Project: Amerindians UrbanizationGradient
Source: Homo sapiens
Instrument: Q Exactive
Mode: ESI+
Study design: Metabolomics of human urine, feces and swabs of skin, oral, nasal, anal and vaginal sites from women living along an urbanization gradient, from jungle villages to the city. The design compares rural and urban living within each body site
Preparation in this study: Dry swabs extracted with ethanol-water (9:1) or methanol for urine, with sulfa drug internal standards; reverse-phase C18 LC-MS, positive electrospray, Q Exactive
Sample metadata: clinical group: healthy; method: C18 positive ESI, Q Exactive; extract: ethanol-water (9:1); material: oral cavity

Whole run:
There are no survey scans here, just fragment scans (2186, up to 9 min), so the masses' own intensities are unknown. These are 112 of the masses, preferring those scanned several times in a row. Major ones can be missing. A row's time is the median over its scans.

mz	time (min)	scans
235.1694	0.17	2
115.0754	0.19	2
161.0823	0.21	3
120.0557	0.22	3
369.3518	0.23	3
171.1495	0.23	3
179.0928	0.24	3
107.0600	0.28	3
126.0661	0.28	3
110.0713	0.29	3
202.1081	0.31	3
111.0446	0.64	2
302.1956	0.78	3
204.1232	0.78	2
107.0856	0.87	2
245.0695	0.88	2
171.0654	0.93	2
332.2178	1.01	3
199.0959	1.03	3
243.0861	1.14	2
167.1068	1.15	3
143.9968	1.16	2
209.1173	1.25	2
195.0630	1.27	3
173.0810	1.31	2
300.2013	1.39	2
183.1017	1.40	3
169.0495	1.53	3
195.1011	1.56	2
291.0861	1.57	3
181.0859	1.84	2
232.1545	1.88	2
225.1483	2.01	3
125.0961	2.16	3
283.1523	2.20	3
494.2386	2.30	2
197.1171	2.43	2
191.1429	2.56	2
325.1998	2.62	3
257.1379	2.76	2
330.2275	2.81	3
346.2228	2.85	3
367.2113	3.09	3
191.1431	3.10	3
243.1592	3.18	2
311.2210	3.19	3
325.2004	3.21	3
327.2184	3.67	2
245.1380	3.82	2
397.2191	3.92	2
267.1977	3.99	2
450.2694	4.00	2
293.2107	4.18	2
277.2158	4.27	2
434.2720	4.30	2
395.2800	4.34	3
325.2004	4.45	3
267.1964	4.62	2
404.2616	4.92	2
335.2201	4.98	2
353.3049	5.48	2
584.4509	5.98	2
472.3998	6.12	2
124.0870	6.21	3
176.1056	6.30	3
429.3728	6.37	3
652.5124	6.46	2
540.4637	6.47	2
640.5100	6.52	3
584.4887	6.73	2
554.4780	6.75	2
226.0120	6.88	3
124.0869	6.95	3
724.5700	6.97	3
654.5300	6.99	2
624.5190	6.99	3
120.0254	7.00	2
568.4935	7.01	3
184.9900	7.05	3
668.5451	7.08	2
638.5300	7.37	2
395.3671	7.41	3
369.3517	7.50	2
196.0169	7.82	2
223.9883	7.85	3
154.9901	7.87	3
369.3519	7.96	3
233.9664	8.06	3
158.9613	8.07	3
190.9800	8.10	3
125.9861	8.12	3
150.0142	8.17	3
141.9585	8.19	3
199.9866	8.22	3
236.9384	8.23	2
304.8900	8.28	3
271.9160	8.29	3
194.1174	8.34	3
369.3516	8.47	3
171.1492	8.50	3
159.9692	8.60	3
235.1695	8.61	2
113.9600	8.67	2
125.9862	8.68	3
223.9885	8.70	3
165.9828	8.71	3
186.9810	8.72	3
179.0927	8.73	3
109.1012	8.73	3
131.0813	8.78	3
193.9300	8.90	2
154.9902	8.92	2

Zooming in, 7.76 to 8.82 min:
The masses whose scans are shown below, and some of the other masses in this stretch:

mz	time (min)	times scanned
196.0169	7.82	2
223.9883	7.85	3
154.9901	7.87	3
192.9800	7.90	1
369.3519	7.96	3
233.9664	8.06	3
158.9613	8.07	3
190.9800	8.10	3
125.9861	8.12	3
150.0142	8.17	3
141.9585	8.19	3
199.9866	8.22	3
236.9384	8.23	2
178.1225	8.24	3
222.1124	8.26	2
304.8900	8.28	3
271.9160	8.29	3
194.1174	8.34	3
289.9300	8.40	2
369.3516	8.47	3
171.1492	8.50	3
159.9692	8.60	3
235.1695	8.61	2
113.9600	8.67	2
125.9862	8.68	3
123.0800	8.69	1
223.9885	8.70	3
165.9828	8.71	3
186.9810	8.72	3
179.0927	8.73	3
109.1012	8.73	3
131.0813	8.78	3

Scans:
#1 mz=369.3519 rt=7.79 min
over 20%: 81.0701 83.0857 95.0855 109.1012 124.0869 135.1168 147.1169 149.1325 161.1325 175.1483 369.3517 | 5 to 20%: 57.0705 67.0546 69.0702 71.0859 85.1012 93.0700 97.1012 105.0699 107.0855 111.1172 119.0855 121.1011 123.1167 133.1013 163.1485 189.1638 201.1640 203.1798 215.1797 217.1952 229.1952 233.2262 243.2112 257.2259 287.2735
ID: Peaks explained: 161.1325 C12H17+, 147.1169 C11H15+, 135.1168 C10H15+, 109.1012 C8H13+, 95.0855 C7H11+, 81.0701 C6H9+. The ion is C27H45+. (p = 1.00) Class: Steroids and steroid derivatives.

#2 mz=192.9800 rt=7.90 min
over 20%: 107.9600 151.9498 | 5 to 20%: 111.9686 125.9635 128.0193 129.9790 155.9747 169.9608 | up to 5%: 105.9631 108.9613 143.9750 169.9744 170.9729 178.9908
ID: Likely inorganic or metal-containing ion. (p = 0.80)

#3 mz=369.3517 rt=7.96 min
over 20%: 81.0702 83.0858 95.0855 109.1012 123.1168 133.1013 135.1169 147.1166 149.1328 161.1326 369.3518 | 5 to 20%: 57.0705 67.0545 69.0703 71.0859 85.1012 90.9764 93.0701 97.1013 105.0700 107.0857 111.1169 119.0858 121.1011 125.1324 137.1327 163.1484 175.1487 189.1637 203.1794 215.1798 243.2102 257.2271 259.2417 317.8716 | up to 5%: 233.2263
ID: Peaks explained: 161.1326 C12H17+, 147.1166 C11H15+, 135.1169 C10H15+, 109.1012 C8H13+, 95.0855 C7H11+, 81.0702 C6H9+. The ion is C27H45+. (p = 1.00)

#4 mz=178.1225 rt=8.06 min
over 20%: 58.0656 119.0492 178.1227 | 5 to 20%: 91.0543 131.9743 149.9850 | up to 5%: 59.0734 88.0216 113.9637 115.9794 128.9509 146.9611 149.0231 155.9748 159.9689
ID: Assigned product ions: 119.0492 C8H7O+, 58.0656 C3H8N+. The ion is C11H16NO+. (p = 0.99)

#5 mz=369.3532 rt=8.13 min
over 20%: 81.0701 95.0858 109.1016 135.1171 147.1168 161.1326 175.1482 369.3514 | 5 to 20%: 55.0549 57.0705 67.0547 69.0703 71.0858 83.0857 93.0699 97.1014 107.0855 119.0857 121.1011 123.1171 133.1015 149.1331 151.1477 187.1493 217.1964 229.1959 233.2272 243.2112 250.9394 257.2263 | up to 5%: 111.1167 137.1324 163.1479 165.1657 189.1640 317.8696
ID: Assigned product ions: 161.1326 C12H17+, 147.1168 C11H15+, 135.1171 C10H15+. The ion is C27H45+. (p = 1.00)

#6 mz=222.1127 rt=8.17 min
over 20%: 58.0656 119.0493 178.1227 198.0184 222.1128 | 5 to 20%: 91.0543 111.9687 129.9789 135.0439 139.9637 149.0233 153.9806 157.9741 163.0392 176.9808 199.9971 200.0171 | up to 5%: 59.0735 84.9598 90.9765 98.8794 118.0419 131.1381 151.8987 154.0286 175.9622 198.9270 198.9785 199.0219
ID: The ion is C12H16NO3+. (p = 1.00).
Chance of each structure for C12H16NO3 [M]+: C[N+](C)(C)CC(=O)c1ccc(C(=O)O)cc1 (in silico) 10% | C[N+](C)(C)C(C(=O)O)C(=O)c1ccccc1 (in silico) 10% | none of these 80%

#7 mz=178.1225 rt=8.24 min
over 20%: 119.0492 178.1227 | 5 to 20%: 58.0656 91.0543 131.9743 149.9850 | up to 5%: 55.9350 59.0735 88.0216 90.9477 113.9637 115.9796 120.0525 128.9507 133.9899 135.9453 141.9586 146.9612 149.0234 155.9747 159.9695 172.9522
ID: Fragments: 119.0492 C8H7O+, 91.0543 C7H7+, 58.0656 C3H8N+. The ion is C11H16NO+. May be an in-source fragment. (p = 0.99)

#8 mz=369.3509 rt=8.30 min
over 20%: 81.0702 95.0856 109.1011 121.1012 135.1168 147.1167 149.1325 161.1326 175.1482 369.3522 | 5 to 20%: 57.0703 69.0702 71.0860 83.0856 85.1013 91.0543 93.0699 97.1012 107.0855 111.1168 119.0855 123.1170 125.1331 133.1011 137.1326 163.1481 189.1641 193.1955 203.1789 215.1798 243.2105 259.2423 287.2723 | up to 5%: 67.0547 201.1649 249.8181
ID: Assigned product ions: 161.1326 C12H17+, 147.1167 C11H15+. The ion is C27H45+. (p = 1.00)

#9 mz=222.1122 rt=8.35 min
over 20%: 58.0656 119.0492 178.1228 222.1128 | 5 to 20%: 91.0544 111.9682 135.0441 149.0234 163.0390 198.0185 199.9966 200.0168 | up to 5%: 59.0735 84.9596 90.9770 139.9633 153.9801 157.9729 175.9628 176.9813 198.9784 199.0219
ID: Assigned ions: 178.1228 C11H16NO+, 119.0492 C8H7O+. The ion is C12H16NO3+. (p = 1.00).
Chance of each structure for C12H16NO3 [M]+: C[N+](C)(C)CC(=O)c1ccc(C(=O)O)cc1 (in silico) 10% | C[N+](C)(C)C(C(=O)O)C(=O)c1ccccc1 (in silico) 10% | none of these 80%

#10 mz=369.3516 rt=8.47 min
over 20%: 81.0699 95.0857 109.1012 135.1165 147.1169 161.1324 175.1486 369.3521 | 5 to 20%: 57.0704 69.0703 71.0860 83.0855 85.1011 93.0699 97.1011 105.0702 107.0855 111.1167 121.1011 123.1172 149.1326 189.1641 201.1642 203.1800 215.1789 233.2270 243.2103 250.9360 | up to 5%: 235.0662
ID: Peaks explained: 161.1324 C12H17+, 147.1169 C11H15+, 135.1165 C10H15+, 109.1012 C8H13+, 95.0857 C7H11+, 81.0699 C6H9+. The ion is C27H45+. (p = 1.00)

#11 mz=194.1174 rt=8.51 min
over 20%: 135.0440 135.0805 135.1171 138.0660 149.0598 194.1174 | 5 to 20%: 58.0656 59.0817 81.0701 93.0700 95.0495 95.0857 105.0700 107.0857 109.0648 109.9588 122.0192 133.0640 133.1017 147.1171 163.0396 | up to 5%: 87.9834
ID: Fragments: 135.1171 C10H15+, 135.0805 C9H11O+, 135.0440 C8H7O2+. The ion is C11H16NO2+. (p = 0.98)

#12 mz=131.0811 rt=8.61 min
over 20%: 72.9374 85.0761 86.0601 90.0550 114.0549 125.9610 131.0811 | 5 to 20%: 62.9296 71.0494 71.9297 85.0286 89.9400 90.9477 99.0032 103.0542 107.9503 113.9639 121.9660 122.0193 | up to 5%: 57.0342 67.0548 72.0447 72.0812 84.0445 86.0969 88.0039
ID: Assigned product ions: 90.0550 C3H8NO2+, 85.0761 C4H9N2+. The ion is C5H11N2O2+. (p = 0.96) Class: Carboxylic acids and derivatives.

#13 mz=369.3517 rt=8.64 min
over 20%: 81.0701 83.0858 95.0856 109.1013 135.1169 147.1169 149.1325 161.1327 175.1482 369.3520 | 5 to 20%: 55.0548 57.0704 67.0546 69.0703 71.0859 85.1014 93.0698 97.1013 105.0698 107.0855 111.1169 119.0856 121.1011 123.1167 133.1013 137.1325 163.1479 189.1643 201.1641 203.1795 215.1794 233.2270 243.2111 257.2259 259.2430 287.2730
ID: Fragments: 161.1327 C12H17+, 147.1169 C11H15+, 135.1169 C10H15+, 109.1013 C8H13+, 95.0856 C7H11+, 81.0701 C6H9+. The ion is C27H45+. (p = 1.00)

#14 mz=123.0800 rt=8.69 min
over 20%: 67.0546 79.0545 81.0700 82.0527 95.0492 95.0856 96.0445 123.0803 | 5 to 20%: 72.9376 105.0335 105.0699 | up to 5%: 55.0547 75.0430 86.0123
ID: Assigned ions: 95.0492 C6H7O+, 81.0700 C6H9+, 79.0545 C6H7+, 67.0546 C5H7+. The ion is C8H11O+. (p = 0.98)

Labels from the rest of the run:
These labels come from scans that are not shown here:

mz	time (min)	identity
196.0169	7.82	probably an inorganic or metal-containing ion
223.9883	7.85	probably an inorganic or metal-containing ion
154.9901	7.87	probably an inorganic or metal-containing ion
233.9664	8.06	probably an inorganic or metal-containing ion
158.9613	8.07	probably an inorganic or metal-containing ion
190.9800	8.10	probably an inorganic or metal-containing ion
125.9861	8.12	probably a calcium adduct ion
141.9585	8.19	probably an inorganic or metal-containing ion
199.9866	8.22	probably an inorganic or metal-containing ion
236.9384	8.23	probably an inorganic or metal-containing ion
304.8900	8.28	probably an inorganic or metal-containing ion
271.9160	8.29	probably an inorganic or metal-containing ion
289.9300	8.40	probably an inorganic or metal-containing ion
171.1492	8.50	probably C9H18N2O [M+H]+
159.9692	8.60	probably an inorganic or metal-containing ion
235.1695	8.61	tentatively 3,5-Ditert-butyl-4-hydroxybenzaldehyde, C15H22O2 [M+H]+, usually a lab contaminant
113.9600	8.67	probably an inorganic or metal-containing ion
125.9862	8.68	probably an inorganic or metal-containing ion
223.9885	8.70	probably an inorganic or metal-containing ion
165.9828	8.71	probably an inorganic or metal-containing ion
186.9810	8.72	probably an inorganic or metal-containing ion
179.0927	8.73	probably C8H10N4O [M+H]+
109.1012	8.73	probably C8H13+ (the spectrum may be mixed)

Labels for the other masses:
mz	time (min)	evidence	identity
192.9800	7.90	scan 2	probably an inorganic or metal-containing ion
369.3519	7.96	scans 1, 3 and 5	C27H45+
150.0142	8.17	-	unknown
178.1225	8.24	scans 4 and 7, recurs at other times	C11H16NO+ (perhaps background, or a peak's tail)
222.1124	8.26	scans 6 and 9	C12H16NO3+
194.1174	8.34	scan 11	C11H16NO2+
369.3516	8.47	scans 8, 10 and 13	C27H45+
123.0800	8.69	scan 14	C8H11O+
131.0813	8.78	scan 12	C5H11N2O2+